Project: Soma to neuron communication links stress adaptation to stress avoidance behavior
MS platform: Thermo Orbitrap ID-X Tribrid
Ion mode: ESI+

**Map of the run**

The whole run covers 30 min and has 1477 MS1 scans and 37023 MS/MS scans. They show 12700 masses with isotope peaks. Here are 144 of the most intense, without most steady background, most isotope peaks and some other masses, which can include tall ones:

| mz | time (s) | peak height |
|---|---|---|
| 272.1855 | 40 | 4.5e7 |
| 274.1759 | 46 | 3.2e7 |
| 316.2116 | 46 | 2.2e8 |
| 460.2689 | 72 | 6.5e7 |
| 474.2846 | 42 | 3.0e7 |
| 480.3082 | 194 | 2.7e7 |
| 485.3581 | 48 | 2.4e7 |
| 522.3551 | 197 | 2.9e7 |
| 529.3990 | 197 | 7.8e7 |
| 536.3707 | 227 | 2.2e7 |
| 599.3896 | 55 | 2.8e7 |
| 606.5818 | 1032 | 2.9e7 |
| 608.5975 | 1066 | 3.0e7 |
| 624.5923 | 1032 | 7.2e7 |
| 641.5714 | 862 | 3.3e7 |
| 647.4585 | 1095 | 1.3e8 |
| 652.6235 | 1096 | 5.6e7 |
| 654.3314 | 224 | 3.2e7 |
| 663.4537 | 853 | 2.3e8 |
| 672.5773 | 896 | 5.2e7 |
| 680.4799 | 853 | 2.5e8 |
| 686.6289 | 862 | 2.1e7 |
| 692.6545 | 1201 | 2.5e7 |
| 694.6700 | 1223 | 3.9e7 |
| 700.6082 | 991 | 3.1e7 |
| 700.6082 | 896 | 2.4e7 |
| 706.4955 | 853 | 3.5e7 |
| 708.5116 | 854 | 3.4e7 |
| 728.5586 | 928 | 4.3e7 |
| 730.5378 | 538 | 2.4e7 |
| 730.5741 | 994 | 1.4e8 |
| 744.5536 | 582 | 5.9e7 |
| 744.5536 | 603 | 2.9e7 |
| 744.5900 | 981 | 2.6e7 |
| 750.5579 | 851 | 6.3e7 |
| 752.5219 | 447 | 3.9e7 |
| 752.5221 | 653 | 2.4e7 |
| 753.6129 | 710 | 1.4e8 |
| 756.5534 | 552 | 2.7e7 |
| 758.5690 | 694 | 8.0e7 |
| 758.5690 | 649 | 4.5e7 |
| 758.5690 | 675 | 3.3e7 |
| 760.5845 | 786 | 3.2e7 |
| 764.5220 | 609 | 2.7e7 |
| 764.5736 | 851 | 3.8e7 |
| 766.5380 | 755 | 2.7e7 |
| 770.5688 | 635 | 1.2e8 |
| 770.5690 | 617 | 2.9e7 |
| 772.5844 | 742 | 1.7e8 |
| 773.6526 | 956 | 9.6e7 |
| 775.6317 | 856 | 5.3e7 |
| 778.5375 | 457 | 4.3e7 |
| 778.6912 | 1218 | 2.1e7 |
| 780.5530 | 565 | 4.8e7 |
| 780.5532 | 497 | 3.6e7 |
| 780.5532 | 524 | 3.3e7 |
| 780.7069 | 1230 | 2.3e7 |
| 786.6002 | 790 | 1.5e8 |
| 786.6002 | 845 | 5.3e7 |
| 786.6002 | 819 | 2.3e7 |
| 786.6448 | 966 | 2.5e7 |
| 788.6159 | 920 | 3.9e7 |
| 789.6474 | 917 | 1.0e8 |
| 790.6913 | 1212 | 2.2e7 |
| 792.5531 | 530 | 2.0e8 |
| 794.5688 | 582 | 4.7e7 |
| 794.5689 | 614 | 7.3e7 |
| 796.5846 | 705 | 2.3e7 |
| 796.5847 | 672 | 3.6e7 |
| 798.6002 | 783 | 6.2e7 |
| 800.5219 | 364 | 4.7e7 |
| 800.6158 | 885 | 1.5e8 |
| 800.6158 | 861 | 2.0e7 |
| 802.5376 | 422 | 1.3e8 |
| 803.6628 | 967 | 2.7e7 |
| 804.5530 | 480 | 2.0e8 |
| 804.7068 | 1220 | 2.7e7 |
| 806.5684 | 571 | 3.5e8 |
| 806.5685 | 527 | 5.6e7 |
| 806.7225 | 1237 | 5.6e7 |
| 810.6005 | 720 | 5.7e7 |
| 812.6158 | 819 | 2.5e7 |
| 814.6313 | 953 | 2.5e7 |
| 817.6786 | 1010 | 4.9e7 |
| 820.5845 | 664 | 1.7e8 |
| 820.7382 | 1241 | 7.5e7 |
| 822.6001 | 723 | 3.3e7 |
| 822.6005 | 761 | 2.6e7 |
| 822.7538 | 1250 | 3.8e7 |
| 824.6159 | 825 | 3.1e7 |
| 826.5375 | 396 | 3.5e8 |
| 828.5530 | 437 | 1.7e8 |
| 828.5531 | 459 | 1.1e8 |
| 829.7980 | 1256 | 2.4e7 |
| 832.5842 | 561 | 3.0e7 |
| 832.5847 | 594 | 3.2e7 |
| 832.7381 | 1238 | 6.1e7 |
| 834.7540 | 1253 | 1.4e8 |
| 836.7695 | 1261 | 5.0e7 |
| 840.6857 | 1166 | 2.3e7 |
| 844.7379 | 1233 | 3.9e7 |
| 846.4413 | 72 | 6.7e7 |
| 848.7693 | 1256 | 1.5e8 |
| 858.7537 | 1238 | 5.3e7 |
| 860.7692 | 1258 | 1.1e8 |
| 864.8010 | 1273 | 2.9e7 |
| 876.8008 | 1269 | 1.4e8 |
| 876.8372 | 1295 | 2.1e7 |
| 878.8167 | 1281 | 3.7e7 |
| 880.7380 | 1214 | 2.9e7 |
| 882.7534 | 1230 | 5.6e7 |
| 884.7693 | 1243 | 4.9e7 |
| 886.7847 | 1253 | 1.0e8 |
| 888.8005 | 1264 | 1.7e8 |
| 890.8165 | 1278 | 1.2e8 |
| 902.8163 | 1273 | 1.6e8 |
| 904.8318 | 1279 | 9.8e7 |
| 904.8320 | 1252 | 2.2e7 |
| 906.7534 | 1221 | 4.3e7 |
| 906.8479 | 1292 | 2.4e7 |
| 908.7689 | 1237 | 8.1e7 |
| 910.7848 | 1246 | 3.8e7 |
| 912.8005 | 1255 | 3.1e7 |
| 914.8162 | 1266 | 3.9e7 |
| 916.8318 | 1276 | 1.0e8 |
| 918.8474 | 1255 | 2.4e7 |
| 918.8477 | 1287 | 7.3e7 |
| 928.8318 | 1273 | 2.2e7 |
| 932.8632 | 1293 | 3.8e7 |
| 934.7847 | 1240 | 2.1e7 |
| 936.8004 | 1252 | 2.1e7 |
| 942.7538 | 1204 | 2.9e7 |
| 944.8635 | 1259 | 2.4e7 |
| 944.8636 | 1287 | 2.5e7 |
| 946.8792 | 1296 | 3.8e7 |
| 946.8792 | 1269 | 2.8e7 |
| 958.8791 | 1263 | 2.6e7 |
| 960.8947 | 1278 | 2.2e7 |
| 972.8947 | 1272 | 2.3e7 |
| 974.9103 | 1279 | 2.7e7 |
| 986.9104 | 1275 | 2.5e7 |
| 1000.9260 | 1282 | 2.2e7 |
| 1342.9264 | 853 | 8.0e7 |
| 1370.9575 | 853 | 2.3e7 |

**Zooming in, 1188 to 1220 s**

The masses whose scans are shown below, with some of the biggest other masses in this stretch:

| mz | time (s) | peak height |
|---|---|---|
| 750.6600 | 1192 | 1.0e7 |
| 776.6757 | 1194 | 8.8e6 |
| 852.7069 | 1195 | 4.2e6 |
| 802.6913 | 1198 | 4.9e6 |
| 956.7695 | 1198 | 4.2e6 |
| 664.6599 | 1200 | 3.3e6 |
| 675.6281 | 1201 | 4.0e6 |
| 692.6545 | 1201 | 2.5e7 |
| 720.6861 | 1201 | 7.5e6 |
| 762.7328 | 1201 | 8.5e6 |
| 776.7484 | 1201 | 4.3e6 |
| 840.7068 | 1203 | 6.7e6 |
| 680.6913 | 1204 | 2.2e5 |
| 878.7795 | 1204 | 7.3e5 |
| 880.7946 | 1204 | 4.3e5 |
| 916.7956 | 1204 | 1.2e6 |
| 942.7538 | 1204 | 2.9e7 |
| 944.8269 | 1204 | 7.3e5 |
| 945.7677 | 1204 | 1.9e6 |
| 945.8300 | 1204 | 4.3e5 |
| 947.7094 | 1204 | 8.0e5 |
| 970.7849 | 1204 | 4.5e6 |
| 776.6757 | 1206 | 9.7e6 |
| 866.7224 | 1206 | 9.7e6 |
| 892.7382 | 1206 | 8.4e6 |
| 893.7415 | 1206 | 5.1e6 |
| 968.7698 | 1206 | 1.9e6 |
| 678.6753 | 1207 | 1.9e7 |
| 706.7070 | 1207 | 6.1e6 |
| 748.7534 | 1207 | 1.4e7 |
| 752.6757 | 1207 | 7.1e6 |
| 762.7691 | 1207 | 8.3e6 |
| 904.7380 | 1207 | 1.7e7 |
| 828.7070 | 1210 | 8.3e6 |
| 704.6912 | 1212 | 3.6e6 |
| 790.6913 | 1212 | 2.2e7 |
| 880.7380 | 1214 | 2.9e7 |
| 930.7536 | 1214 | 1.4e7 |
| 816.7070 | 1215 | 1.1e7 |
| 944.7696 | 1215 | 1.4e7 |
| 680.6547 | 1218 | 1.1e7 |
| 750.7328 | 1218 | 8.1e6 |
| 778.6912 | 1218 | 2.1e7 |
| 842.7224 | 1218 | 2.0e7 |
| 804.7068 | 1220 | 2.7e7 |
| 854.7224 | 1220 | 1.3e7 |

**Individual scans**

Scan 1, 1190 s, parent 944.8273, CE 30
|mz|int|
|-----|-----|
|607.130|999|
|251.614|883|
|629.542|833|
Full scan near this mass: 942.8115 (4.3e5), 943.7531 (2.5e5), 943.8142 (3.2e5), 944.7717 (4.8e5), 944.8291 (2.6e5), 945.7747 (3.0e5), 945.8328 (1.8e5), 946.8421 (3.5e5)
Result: Tentative composition C59H110NO7+. This scan alone may not settle the call. Much of the strong signal is not assigned to this ion. The spectrum may be mixed.

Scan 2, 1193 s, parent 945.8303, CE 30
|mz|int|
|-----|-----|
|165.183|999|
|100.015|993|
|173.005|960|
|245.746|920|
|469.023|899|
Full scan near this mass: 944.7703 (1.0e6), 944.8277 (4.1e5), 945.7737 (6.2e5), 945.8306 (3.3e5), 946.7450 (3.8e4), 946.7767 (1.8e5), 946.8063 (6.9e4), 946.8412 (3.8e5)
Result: Tentative composition C59H110NO7+. What was isolated is the M+1 isotope of that ion. The spectrum may be mixed.

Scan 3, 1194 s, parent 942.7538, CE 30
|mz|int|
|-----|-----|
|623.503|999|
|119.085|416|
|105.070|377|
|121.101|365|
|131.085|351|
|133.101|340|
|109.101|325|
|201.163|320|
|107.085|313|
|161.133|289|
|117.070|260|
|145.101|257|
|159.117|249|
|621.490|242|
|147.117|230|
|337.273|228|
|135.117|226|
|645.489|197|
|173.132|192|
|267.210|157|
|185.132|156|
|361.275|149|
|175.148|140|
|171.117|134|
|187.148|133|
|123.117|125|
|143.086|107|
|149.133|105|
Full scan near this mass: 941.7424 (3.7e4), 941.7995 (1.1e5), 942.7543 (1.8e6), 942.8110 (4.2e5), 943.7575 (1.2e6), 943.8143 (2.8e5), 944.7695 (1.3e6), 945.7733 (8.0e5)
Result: Composition C61H100NO6+; not identified further. Likely class: Glycerolipids.
Peak assignments:
105.070: C8H9+
107.085: C8H11+
109.101: C8H13+
117.070: C9H9+
119.085: C9H11+
121.101: C9H13+
123.117: C9H15+
131.085: C10H11+
133.101: C10H13+
135.117: C10H15+
143.086: C11H11+
145.101: C11H13+
147.117: C11H15+
149.133: C11H17+
159.117: C12H15+
161.133: C12H17+
171.117: C13H15+
173.132: C13H17+
175.148: C13H19+
185.132: C14H17+
187.148: C14H19+
201.163: C15H21+
267.210: C20H27+
337.273: C21H37O3+
621.490: C44H63NO+•
623.503: C41H67O4+

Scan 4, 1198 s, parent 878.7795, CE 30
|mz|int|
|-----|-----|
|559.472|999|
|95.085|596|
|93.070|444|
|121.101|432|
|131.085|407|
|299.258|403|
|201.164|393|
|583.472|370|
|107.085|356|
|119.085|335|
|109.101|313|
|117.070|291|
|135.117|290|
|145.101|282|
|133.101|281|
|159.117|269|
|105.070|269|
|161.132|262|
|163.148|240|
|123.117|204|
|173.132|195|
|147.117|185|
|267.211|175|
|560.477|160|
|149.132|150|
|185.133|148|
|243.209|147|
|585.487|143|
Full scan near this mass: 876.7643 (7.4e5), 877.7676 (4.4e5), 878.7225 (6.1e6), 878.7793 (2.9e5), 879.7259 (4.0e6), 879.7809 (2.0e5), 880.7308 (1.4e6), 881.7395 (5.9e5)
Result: Fragments with one fitting formula: 173.132 C13H17+, 163.148 C12H19+, 161.132 C12H17+, 159.117 C12H15+, 149.132 C11H17+, 147.117 C11H15+, 145.101 C11H13+, 135.117 C10H15+, 133.101 C10H13+, 131.085 C10H11+, 123.117 C9H15+, 121.101 C9H13+, 119.085 C9H11+, 117.070 C9H9+, 109.101 C8H13+, 107.085 C8H11+, 105.070 C8H9+, 95.085 C7H11+, 93.070 C7H9+. The spectrum may be mixed.

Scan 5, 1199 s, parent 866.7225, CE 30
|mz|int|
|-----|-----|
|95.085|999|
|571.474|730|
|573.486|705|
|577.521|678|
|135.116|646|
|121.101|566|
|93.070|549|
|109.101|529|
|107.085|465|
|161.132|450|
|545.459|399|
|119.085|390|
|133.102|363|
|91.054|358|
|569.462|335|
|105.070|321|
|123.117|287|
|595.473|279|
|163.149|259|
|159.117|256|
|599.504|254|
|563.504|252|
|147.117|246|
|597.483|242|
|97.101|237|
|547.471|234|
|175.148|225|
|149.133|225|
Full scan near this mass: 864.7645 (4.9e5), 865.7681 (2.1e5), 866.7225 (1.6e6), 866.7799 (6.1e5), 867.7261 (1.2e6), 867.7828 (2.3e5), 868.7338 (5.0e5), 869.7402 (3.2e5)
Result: Composition C55H96NO6+; not identified further.
Peak assignments:
91.054: C7H7+
93.070: C7H9+
95.085: C7H11+
97.101: C7H13+
105.070: C8H9+
107.085: C8H11+
109.101: C8H13+
119.085: C9H11+
121.101: C9H13+
123.117: C9H15+
133.102: C10H13+
135.116: C10H15+
147.117: C11H15+
149.133: C11H17+
159.117: C12H15+
161.132: C12H17+
163.149: C12H19+
175.148: C13H19+
545.459: C38H59NO+•
547.471: C35H63O4+
563.504: C39H65NO+•
573.486: C37H65O4+
577.521: C40H67NO+•
599.504: C39H67O4+

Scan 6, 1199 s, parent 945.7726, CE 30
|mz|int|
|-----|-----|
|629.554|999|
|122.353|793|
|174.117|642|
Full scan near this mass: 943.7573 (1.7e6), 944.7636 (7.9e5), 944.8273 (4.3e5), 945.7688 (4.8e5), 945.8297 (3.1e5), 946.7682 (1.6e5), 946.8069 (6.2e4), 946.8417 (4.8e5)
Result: Composition C61H102NO6+; not identified further. What was isolated is the M+1 isotope of that ion.

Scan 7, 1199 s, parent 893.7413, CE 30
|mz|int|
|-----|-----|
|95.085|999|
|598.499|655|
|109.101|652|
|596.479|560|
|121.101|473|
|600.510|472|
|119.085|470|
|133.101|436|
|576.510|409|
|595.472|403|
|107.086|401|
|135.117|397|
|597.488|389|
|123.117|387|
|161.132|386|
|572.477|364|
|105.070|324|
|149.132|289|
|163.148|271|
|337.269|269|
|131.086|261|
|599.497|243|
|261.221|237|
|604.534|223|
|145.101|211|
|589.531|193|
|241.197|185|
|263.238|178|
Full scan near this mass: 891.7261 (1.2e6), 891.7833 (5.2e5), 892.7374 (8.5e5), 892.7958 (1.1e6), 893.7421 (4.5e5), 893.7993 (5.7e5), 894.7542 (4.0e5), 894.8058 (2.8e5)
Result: Tentative composition C57H98NO6+. The spectrum may be mixed.

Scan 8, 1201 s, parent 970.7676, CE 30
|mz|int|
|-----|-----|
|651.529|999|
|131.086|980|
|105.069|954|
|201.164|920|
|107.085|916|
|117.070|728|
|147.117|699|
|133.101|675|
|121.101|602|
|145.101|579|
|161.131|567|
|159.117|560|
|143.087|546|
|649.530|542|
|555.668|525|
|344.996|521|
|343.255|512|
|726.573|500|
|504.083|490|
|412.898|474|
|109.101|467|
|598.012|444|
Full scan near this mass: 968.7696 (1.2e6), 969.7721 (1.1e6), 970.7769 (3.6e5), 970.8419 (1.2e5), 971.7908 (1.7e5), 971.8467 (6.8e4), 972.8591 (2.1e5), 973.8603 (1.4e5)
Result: Composition C57H105NNaO9+; not identified further. Another ion of the same compound would help confirm this.
Peak assignments:
105.069: C8H9+
107.085: C8H11+
109.101: C8H13+
117.070: C9H9+
121.101: C9H13+
131.086: C10H11+
133.101: C10H13+
145.101: C11H13+
147.117: C11H15+
159.117: C12H15+
161.131: C12H17+
201.164: C15H21+

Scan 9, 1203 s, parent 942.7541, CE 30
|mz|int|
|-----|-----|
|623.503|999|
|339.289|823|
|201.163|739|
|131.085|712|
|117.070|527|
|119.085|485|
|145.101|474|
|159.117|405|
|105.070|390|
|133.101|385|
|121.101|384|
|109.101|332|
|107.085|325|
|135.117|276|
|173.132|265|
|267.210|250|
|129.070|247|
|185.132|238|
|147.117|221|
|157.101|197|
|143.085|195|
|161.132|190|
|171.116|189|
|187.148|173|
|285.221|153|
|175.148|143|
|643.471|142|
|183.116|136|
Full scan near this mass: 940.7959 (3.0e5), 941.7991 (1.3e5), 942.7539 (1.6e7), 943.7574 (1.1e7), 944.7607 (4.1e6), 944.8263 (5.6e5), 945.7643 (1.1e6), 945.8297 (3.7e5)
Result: [M+NH4]+ of TG 58:11, C61H96O6 (rule-based lipid annotation). Sum composition; the individual chains are not resolved.
Peak assignments:
105.070: C8H9+
107.085: C8H11+
109.101: C8H13+
117.070: C9H9+
119.085: C9H11+
121.101: C9H13+
129.070: C10H9+
131.085: C10H11+
133.101: C10H13+
135.117: C10H15+
143.085: C11H11+
145.101: C11H13+
147.117: C11H15+
157.101: C12H13+
159.117: C12H15+
161.132: C12H17+
171.116: C13H15+
173.132: C13H17+
175.148: C13H19+
183.116: C14H15+
185.132: C14H17+
187.148: C14H19+
201.163: C15H21+
267.210: C20H27+
285.221: C20H29O+
339.289: C21H39O3+
623.503: C41H67O4+
643.471: C43H63O4+

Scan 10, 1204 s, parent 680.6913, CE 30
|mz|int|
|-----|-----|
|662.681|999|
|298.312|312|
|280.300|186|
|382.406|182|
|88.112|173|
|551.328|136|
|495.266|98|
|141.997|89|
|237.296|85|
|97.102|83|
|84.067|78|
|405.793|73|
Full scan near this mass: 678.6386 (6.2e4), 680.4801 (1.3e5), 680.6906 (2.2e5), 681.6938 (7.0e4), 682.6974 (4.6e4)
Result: C44H90NO3+; most likely C44H89NO3 as [M+H]+. No structure assigned. Likely class: Sphingolipids. This scan alone may not settle the call.
Peak assignments:
88.112: C5H14N+
97.102: C7H13+
280.300: C19H38N+
662.681: C44H88NO2+ loss of H2O

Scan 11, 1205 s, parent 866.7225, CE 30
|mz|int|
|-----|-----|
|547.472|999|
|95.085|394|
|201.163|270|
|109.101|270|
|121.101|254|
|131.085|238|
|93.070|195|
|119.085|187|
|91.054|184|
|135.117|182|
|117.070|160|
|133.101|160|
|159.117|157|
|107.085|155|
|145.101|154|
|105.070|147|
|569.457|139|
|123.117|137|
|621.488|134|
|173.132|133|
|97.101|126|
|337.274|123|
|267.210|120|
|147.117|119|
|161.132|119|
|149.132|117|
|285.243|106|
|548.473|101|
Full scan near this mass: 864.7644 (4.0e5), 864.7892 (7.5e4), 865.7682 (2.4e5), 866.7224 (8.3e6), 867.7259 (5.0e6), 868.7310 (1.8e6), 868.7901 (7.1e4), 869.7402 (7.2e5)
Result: Level 3: TG 52:7 | C55H92O6 | [M+NH4]+. Only the total of carbons and double bonds is known.
Peak assignments:
91.054: C7H7+
93.070: C7H9+
95.085: C7H11+
97.101: C7H13+
105.070: C8H9+
107.085: C8H11+
109.101: C8H13+
117.070: C9H9+
119.085: C9H11+
121.101: C9H13+
123.117: C9H15+
131.085: C10H11+
133.101: C10H13+
135.117: C10H15+
145.101: C11H13+
147.117: C11H15+
149.132: C11H17+
159.117: C12H15+
161.132: C12H17+
173.132: C13H17+
201.163: C15H21+
267.210: C20H27+
547.472: C35H63O4+
569.457: C37H61O4+
621.488: C41H65O4+

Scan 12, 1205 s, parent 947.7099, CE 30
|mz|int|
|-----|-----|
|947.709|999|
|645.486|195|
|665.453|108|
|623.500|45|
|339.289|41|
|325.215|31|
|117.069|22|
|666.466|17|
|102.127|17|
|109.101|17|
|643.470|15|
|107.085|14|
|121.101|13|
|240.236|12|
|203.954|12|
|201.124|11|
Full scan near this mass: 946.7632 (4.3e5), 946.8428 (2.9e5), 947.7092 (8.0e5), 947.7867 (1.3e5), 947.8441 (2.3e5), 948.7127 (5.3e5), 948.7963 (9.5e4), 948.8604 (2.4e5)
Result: Elutes with scan 9, and together they fit one molecule, C61H96O6, as [M+NH4]+ there and [M+Na]+ here. So this ion is probably C61H96NaO6+.
Peak assignments:
107.085: C8H11+
109.101: C8H13+
117.069: C9H9+
121.101: C9H13+
201.124: C12H18NaO+
325.215: C22H29O2+
339.289: C21H39O3+
623.500: C39H68NaO4+
645.486: C43H65O4+
947.709: C61H96NaO6+ (precursor)

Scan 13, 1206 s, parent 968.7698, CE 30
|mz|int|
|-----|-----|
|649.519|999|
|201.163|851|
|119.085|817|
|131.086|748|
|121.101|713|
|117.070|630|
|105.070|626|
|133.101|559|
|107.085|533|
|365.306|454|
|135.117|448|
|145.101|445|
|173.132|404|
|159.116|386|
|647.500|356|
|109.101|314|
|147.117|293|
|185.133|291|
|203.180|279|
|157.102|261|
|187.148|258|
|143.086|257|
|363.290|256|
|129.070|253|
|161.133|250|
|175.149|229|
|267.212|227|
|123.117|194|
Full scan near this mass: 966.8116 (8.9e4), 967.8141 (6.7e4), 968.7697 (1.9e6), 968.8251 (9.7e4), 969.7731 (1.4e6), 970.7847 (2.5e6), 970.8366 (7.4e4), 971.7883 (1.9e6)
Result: triacylglycerol; TG 60:12; C63H98O6; [M+NH4]+. Only the total of carbons and double bonds is known.
Peak assignments:
105.070: C8H9+
107.085: C8H11+
109.101: C8H13+
117.070: C9H9+
119.085: C9H11+
121.101: C9H13+
123.117: C9H15+
129.070: C10H9+
131.086: C10H11+
133.101: C10H13+
135.117: C10H15+
143.086: C11H11+
145.101: C11H13+
147.117: C11H15+
157.102: C12H13+
159.116: C12H15+
161.133: C12H17+
173.132: C13H17+
175.149: C13H19+
185.133: C14H17+
187.148: C14H19+
201.163: C15H21+
203.180: C15H23+
363.290: C23H39O3+
649.519: C43H69O4+

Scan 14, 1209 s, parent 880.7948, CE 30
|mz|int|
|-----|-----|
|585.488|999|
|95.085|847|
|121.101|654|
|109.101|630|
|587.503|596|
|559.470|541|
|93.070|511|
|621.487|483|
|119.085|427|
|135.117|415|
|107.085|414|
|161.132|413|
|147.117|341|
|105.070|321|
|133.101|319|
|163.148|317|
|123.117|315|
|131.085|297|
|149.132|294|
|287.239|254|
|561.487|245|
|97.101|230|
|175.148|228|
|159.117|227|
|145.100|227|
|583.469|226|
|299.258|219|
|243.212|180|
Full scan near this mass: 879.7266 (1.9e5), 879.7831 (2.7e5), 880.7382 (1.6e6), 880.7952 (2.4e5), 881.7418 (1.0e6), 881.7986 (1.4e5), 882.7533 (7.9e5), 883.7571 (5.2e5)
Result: Tentative composition C54H106NO7+. Another ion of the same compound would help confirm this. The spectrum may be mixed.
Peak assignments:
93.070: C7H9+
95.085: C7H11+
97.101: C7H13+
105.070: C8H9+
107.085: C8H11+
109.101: C8H13+
119.085: C9H11+
121.101: C9H13+
123.117: C9H15+
131.085: C10H11+
133.101: C10H13+
135.117: C10H15+
145.100: C11H13+
147.117: C11H15+
149.132: C11H17+
159.117: C12H15+
161.132: C12H17+
163.148: C12H19+
175.148: C13H19+
299.258: C18H35O3+

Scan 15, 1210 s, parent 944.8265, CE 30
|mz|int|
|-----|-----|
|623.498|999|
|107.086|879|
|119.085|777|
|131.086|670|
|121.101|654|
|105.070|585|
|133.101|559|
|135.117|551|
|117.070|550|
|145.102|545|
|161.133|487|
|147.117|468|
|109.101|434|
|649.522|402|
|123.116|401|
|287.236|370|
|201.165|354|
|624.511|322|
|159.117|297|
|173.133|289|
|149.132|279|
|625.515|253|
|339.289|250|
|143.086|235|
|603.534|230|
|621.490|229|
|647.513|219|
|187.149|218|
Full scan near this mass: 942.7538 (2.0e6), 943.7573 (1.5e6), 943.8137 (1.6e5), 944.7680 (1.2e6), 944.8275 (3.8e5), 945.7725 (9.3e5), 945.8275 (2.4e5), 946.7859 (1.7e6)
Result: Fragments with one fitting formula: 161.133 C12H17+, 159.117 C12H15+, 149.132 C11H17+, 147.117 C11H15+, 135.117 C10H15+, 133.101 C10H13+, 131.086 C10H11+, 123.116 C9H15+, 121.101 C9H13+, 119.085 C9H11+, 117.070 C9H9+, 109.101 C8H13+, 107.086 C8H11+, 105.070 C8H9+. The spectrum may be mixed.

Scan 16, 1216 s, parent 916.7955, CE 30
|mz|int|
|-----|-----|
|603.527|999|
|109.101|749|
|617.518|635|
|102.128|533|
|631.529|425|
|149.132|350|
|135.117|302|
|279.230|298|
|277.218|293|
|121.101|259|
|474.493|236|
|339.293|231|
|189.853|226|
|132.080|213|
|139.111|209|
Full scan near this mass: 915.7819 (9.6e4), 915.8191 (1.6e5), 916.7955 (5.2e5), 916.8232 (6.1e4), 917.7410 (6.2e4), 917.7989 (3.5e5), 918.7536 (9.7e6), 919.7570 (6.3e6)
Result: Tentative composition C57H106NO7+. This scan alone may not settle the call.
Peak assignments:
109.101: C8H13+
121.101: C9H13+
135.117: C10H15+
139.111: C9H15O+
149.132: C11H17+
279.230: C18H31O2+
631.529: C40H71O5+

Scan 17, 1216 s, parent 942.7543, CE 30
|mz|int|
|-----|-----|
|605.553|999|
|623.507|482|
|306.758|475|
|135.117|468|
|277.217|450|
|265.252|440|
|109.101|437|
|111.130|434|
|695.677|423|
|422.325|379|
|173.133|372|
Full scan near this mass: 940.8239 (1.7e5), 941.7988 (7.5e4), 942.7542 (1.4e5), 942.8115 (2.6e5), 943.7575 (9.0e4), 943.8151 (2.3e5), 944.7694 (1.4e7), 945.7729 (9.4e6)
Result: Tentative composition C61H100NO6+. Likely class: Glycerolipids. The spectrum may be mixed.
Peak assignments:
109.101: C8H13+
135.117: C10H15+
265.252: C18H33O+
422.325: C25H44NO4+
605.553: C42H71NO+•

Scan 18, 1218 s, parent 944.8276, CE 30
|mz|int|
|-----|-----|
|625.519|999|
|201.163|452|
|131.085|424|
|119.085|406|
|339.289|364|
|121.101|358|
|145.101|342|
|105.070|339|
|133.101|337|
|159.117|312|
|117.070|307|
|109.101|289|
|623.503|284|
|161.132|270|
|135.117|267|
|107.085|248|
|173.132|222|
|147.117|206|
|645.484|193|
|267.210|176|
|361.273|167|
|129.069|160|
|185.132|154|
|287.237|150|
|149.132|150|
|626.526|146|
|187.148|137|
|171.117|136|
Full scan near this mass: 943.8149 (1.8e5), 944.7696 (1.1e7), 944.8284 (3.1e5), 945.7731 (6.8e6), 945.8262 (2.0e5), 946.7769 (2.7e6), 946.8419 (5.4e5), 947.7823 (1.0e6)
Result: Fragments with one fitting formula: 173.132 C13H17+, 171.117 C13H15+, 161.132 C12H17+, 159.117 C12H15+, 149.132 C11H17+, 147.117 C11H15+, 145.101 C11H13+, 135.117 C10H15+, 133.101 C10H13+, 131.085 C10H11+, 129.069 C10H9+, 121.101 C9H13+, 119.085 C9H11+, 117.070 C9H9+, 109.101 C8H13+, 107.085 C8H11+, 105.070 C8H9+. The spectrum may be mixed.

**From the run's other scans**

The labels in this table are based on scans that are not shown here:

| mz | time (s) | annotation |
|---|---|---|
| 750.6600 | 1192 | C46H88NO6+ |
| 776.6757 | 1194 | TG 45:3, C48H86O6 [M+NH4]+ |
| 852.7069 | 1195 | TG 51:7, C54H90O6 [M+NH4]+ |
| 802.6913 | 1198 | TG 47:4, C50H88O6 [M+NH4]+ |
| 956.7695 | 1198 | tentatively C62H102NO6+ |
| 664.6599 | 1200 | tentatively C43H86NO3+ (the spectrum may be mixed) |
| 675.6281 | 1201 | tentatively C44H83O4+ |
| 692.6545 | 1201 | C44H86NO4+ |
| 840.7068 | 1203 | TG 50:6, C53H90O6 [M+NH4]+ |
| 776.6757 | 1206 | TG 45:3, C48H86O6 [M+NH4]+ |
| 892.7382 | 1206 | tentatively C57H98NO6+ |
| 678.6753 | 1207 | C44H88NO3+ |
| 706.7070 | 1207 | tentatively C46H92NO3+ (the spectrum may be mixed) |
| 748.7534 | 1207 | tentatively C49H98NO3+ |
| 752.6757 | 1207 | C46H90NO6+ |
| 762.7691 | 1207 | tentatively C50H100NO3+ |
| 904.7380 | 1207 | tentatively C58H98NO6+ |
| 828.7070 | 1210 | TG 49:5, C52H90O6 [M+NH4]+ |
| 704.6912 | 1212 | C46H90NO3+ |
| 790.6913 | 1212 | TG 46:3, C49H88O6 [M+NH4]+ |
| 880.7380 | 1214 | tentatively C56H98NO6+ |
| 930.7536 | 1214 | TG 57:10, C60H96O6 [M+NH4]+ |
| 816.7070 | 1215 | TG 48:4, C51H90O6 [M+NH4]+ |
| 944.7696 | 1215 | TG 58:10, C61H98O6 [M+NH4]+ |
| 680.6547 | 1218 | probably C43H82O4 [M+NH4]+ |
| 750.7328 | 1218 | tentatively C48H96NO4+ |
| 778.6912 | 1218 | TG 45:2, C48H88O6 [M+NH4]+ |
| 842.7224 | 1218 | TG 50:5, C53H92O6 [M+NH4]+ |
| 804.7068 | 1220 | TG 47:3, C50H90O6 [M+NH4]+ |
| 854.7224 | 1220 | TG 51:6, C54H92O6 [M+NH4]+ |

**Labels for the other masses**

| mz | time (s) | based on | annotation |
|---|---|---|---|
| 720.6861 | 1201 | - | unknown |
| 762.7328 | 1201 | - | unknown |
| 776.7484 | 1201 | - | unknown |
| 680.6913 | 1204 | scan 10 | probably C44H89NO3 [M+H]+ |
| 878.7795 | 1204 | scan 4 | unknown |
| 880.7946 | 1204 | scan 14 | tentatively C54H106NO7+ (the spectrum may be mixed) |
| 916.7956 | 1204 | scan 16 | tentatively C57H106NO7+ |
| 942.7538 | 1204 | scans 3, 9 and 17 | TG 58:11, C61H96O6 [M+NH4]+ |
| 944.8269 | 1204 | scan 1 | tentatively C59H110NO7+ (the spectrum may be mixed) |
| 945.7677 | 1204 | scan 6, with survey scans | probably an isotope peak of 942.7538 |
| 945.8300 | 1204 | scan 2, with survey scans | probably an isotope peak of 944.8269 |
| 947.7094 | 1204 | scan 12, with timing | probably [M+Na]+ of the molecule that gives 942.7538 (TG 58:11) |
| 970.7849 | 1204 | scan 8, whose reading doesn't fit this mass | unknown |
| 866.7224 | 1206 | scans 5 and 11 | TG 52:7, C55H92O6 [M+NH4]+ |
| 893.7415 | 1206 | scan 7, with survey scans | probably an isotope peak of 892.7382 |
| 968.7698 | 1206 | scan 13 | TG 60:12, C63H98O6 [M+NH4]+ |

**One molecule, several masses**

- At 1204 s, 2 masses probably come from one molecule, TG 58:11 (C61H96O6): 942.7538 [M+NH4]+ and 947.7094 [M+Na]+.